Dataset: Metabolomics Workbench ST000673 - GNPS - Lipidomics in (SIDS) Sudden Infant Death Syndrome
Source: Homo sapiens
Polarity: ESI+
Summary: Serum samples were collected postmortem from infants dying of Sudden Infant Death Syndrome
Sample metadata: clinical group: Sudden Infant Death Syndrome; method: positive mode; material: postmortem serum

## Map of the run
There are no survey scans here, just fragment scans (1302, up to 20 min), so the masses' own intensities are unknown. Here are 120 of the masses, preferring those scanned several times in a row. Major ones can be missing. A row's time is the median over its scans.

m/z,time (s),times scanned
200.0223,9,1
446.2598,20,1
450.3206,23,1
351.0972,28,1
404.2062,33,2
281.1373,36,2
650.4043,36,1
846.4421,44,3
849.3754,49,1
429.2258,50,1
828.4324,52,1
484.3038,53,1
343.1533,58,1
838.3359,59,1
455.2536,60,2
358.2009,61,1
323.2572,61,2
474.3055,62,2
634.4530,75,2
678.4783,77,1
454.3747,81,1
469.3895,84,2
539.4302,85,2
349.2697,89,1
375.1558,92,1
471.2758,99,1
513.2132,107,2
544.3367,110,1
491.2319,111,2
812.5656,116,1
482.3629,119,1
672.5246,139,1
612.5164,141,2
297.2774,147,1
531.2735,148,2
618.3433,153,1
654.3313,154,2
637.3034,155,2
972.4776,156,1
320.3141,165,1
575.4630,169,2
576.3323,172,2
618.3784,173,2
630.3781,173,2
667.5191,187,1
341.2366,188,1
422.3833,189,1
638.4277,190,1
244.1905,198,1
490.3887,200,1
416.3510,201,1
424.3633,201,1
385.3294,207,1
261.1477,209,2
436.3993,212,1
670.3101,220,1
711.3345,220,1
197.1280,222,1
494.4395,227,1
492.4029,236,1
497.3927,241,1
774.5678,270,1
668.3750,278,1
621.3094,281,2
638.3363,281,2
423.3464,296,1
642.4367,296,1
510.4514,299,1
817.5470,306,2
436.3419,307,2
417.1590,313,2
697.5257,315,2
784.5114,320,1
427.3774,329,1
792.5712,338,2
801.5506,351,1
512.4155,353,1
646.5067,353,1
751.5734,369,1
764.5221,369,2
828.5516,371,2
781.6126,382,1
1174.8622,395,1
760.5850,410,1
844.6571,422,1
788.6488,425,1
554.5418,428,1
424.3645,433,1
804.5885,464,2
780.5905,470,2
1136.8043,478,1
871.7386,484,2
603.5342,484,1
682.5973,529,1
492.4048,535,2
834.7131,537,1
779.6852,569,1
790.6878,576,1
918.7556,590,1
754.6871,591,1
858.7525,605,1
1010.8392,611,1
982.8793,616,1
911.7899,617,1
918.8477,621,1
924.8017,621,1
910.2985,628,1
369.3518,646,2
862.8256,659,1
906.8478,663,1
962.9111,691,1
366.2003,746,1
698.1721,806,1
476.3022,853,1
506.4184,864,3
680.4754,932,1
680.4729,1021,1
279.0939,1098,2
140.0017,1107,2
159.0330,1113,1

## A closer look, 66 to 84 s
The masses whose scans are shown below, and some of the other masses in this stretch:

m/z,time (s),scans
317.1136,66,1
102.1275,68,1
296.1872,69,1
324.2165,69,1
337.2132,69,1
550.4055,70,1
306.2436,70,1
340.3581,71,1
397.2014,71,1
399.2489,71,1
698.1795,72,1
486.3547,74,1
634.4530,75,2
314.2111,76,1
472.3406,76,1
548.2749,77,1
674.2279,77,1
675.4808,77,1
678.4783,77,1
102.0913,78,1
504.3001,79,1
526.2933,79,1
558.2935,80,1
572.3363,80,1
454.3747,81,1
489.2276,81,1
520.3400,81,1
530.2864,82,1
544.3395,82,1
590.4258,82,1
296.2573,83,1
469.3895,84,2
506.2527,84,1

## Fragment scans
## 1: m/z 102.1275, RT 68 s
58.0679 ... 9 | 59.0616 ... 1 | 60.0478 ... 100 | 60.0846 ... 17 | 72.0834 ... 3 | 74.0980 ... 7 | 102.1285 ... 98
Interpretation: Best ion formula, uncertain: C6H16N+.

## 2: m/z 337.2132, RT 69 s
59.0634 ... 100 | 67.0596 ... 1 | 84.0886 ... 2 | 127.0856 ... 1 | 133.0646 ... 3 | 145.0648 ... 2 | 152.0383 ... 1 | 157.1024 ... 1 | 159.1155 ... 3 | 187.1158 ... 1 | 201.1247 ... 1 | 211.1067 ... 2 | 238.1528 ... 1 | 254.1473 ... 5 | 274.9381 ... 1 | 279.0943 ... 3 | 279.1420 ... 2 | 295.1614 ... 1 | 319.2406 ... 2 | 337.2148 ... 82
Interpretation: Best ion formula, uncertain: C18H34KO3+. This ion alone may not settle the call.

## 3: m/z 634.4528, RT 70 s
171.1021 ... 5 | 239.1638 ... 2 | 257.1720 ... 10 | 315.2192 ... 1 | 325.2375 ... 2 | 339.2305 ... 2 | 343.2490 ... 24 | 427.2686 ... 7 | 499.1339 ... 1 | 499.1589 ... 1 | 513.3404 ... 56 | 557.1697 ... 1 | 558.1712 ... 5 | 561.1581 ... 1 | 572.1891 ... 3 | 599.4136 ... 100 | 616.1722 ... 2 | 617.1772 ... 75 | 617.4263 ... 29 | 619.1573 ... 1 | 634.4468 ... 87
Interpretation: Neutral losses: NH3 to 617.4263, H2O + NH3 to 599.4136. Fragments with one fitting formula: 171.1021 C9H15O3+. No formula scored well. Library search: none.

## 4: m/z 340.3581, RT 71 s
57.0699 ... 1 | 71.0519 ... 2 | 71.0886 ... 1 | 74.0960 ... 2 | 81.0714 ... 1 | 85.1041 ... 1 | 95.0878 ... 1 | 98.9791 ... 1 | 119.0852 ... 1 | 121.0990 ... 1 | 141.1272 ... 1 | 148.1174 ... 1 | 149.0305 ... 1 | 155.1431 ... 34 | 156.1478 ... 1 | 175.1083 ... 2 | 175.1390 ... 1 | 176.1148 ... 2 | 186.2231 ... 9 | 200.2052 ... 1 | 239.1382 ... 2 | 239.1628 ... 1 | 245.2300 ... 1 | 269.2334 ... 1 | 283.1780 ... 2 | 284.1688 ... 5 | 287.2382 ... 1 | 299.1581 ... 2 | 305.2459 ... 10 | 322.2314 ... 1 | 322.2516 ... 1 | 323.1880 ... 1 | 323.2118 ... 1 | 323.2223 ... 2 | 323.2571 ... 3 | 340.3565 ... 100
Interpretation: Ion formula C22H46NO+; adduct and structure open.
Peak assignments:
  m/z 74.0960 C4H12N+
  m/z 155.1431 C10H19O+ loss of C12H27N
  m/z 340.3565 C22H46NO+ (precursor)

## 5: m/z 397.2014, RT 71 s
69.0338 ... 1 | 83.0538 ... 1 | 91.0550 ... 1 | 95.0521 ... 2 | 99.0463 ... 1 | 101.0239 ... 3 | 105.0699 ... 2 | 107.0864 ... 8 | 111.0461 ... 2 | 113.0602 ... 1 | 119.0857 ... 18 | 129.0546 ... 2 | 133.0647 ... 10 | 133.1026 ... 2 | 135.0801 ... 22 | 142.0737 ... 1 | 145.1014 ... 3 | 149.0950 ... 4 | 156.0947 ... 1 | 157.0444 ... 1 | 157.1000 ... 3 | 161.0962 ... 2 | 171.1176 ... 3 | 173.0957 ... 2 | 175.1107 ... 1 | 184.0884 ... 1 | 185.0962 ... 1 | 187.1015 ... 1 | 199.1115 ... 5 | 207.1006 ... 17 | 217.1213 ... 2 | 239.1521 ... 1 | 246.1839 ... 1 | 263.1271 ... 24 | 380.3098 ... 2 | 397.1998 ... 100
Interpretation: Best ion formula, uncertain: C24H29O5+.
Peak assignments:
  m/z 69.0338 C4H5O+
  m/z 91.0550 C7H7+
  m/z 101.0239 C4H5O3+
  m/z 105.0699 C8H9+
  m/z 107.0864 C8H11+
  m/z 113.0602 C6H9O2+
  m/z 119.0857 C9H11+
  m/z 129.0546 C6H9O3+
  m/z 133.0647 C9H9O+
  m/z 135.0801 C9H11O+
  m/z 145.1014 C11H13+
  m/z 161.0962 C11H13O+
  m/z 171.1176 C13H15+
  m/z 173.0957 C12H13O+
  m/z 199.1115 C14H15O+ loss of C10H14O4
  m/z 207.1006 C12H15O3+ loss of C12H14O2
  m/z 217.1213 C14H17O2+ loss of C10H12O3
  m/z 263.1271 C15H19O4+ loss of C9H10O
  m/z 397.1998 C24H29O5+ (precursor)
Candidates for C24H30O6 [M+H-H2O]+, with the chance of each:
  Dimethyldibenzylidene sorbitol, Cc1ccc(C2OC3COC(c4ccc(C)c(C)c4)OC3C(C(O)CO)O2)cc1C, p=10%
  Cc1cc(C)cc(C2OC3COC(c4cc(C)cc(C)c4)OC3C(C(O)CO)O2)c1, p=3%
  none of these, p=87%

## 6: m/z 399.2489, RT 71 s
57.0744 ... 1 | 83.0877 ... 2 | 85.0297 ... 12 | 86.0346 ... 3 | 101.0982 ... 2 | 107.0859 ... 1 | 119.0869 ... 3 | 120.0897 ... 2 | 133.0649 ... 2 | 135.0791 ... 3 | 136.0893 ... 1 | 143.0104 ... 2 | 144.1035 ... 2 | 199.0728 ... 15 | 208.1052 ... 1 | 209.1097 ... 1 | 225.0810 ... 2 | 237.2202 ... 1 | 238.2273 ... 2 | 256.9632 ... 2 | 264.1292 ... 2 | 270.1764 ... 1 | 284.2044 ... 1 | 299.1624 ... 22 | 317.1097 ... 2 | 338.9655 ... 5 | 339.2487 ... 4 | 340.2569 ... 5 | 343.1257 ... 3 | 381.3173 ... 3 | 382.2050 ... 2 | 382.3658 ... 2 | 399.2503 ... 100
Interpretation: Best ion formula, uncertain: C18H40O7P+. This scan alone may not settle the call.

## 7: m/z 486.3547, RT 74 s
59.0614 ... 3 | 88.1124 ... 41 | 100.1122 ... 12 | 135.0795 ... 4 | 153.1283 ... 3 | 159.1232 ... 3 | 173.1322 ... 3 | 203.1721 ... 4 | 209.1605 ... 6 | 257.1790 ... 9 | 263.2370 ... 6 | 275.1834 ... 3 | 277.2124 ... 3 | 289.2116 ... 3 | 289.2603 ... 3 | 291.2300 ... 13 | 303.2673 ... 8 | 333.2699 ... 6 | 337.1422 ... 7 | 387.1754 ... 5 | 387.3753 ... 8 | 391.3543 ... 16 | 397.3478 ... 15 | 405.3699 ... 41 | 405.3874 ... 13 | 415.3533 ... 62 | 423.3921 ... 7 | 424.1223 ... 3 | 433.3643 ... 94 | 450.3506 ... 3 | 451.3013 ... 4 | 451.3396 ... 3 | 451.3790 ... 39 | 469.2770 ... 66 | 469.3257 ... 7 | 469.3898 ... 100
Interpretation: Fragments with one fitting formula: 100.1122 C6H14N+, 88.1124 C5H14N+. No formula scored well. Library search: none.

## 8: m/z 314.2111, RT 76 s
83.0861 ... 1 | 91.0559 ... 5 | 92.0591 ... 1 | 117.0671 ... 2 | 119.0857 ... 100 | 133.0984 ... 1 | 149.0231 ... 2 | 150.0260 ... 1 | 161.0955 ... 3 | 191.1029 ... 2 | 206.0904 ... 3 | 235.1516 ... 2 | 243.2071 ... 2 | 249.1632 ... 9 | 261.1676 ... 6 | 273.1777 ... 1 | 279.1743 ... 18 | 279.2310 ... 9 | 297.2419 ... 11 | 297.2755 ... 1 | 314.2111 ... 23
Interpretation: Best ion formula, uncertain: C20H28NO2+. This spectrum alone may not be enough to confirm it.
Peak assignments:
  m/z 119.0857 C9H11+ loss of C11H17NO2
  m/z 249.1632 C19H21+
  m/z 279.1743 C20H23O+ loss of H2O + NH3
  m/z 314.2111 C20H28NO2+ (precursor)

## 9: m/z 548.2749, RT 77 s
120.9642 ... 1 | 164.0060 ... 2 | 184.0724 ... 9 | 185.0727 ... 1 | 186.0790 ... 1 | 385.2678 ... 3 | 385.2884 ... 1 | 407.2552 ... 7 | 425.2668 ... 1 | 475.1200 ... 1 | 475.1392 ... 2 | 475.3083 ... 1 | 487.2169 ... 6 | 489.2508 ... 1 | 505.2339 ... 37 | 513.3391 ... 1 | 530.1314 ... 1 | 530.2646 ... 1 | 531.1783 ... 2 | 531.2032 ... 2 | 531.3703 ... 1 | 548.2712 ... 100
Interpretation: Ion formula C27H44NNaO7P+; adduct and structure open.
Peak assignments:
  m/z 407.2552 C25H36NaO3+ loss of C2H8NO4P
  m/z 505.2339 C25H39NaO7P+ loss of C2H5N
  m/z 548.2712 C27H44NNaO7P+ (precursor)

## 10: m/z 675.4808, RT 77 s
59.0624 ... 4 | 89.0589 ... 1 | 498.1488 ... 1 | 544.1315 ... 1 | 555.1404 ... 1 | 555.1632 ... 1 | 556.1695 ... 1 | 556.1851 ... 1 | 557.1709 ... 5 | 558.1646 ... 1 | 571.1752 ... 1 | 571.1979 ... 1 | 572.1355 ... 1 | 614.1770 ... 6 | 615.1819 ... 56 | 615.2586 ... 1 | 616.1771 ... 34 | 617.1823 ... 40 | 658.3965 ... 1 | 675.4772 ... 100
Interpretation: Best ion formula, uncertain: C35H67N2O10+. This ion alone may not settle the call. Some main peaks are unassigned, so the spectrum may be mixed.

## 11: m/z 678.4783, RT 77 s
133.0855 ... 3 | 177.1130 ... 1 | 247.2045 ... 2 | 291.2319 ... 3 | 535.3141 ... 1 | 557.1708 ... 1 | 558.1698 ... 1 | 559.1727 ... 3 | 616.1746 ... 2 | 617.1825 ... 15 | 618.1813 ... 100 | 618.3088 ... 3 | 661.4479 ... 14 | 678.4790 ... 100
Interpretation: Best ion formula, uncertain: C35H68NO11+. Some main peaks are unassigned, so the spectrum may be mixed.

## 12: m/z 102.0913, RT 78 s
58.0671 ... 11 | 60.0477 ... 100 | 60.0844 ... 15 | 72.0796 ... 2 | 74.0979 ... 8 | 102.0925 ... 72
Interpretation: Best ion formula, uncertain: C5H12NO+.

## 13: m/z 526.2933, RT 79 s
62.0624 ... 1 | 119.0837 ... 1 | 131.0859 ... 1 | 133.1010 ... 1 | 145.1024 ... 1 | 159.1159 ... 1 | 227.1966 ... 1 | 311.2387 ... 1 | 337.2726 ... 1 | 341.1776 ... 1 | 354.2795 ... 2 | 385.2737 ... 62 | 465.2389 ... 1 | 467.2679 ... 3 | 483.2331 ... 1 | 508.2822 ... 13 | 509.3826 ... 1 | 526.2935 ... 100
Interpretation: Fragments are those of a lysophosphatidylethanolamine. Mass fits LPE 22:6, C27H44NO7P, as [M+H]+.
Peak assignments:
  m/z 385.2737 C25H37O3+ loss of C2H8NO4P
  m/z 508.2822 C27H43NO6P+ loss of H2O
  m/z 526.2935 C27H45NO7P+ (precursor)

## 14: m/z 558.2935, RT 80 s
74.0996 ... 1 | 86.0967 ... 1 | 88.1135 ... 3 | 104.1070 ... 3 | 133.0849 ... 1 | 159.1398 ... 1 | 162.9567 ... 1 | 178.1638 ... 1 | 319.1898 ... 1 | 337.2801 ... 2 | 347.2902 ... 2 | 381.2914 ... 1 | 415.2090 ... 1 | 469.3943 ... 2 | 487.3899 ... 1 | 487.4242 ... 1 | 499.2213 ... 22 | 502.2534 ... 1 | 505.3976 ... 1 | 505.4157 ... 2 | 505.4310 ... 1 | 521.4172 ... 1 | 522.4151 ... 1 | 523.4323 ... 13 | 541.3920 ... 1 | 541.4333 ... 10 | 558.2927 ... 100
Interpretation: Neutral losses: C3H9N to 499.2213. Fragments with one fitting formula: 104.1070 C5H14NO+. No formula scored well. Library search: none.

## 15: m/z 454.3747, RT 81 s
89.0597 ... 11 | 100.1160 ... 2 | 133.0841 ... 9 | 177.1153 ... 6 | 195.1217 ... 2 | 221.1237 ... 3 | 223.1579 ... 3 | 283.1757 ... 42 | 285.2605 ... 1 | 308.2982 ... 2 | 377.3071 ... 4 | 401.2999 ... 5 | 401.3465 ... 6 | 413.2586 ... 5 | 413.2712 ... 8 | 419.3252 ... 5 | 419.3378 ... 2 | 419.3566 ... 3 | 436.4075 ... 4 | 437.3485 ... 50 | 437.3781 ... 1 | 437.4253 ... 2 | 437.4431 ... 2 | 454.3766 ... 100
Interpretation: Ion C23H52NO7+, likely [M+NH4]+ of C23H48O7; structure open. Class: Organooxygen compounds.
Peak assignments:
  m/z 89.0597 C4H9O2+
  m/z 177.1153 C11H15NO+•
  m/z 283.1757 C12H27O7+ loss of C11H25N
  m/z 437.3485 C23H49O7+ loss of NH3
  m/z 454.3766 C23H52NO7+ (precursor)
Candidates for C23H48O7 [M+NH4]+, with the chance of each:
  CCCCCCCCCCCOCCOCCOCCOCCOCCOCCO, p=39%
  CCCCCCCCCC(C)OCCOCCOCCOCCOCCOCCO (in silico), p=3%
  none of these, p=58%

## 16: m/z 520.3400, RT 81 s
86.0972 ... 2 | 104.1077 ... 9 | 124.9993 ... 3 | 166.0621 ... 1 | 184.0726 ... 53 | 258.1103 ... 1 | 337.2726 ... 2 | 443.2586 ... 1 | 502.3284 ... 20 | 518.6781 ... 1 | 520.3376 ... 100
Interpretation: Lipid: LPC 18:2 (C26H50NO7P, [M+H]+).
Peak assignments:
  m/z 104.1077 C5H14NO+
  m/z 124.9993 C2H6O4P+
  m/z 184.0726 C5H15NO4P+
  m/z 502.3284 C26H49NO6P+ loss of H2O
  m/z 520.3376 C26H51NO7P+ (precursor)

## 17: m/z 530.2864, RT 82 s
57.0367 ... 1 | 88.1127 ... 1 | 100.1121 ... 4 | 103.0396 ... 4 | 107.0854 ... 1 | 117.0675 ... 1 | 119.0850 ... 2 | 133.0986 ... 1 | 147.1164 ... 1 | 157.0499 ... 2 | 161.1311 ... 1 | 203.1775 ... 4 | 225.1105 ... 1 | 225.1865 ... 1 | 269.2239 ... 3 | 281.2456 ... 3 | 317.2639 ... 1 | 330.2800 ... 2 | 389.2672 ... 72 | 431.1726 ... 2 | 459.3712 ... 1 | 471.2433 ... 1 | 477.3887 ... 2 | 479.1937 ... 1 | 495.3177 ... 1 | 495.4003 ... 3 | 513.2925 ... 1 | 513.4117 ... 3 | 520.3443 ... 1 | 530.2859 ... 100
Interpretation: Ion formula C26H45NO8P+; adduct and structure open. This scan alone may not settle the call.
Peak assignments:
  m/z 100.1121 C6H14N+
  m/z 103.0396 C4H7O3+
  m/z 389.2672 C24H37O4+ loss of C2H8NO4P
  m/z 530.2859 C26H45NO8P+ (precursor)

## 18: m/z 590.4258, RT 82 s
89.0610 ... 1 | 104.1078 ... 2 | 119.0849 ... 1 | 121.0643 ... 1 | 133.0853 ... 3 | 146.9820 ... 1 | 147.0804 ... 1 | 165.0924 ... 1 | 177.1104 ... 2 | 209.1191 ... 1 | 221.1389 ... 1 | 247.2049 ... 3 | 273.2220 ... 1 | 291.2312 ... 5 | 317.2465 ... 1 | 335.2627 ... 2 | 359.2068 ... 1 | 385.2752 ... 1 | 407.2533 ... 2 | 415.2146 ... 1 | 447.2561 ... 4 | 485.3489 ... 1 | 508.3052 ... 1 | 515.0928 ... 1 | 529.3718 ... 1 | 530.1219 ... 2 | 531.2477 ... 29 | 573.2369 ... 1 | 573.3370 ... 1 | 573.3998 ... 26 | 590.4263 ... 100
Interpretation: Ion formula C31H60NO9+; adduct and structure open. Class: Phenol ethers.
Peak assignments:
  m/z 247.2049 C17H27O+
  m/z 291.2312 C19H31O2+
  m/z 573.3998 C31H57O9+ loss of NH3
  m/z 590.4263 C31H60NO9+ (precursor)

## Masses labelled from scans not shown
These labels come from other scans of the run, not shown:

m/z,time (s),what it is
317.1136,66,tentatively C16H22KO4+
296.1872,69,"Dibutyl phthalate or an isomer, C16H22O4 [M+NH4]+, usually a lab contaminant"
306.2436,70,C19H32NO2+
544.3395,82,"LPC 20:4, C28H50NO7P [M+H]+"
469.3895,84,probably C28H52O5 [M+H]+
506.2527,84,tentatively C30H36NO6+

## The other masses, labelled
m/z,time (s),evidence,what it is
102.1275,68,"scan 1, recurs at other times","tentatively C6H16N+ (perhaps background, or a peak's tail)"
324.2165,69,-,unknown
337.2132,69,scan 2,tentatively C18H34KO3+
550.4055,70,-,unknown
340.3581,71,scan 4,C22H46NO+
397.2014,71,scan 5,tentatively C24H29O5+
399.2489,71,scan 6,tentatively C18H40O7P+
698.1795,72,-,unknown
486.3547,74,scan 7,unknown
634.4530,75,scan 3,unknown
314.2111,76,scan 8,tentatively C20H28NO2+
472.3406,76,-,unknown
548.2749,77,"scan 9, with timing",probably [M+Na]+ of the molecule that gives 526.2933 (LPE 22:6)
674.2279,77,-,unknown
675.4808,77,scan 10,tentatively C35H67N2O10+ (the spectrum may be mixed)
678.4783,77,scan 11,tentatively C35H68NO11+ (the spectrum may be mixed)
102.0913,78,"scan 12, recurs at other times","tentatively C5H12NO+ (perhaps background, or a peak's tail)"
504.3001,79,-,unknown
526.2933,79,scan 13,"LPE 22:6, C27H44NO7P [M+H]+"
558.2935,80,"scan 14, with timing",probably [M+K]+ of the molecule that gives 520.3400 (LPC 18:2)
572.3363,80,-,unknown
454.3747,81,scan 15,probably C23H48O7 [M+NH4]+
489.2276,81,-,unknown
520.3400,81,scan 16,"LPC 18:2, C26H50NO7P [M+H]+"
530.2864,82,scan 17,probably C26H45NO8P+
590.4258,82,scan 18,C31H60NO9+
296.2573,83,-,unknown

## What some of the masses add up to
- At 79 s, 2 masses probably come from one molecule, LPE 22:6 (C27H44NO7P): 526.2933 [M+H]+ and 548.2749 [M+Na]+.
- At 81 s, 2 masses probably come from one molecule, LPC 18:2 (C26H50NO7P): 520.3400 [M+H]+ and 558.2935 [M+K]+.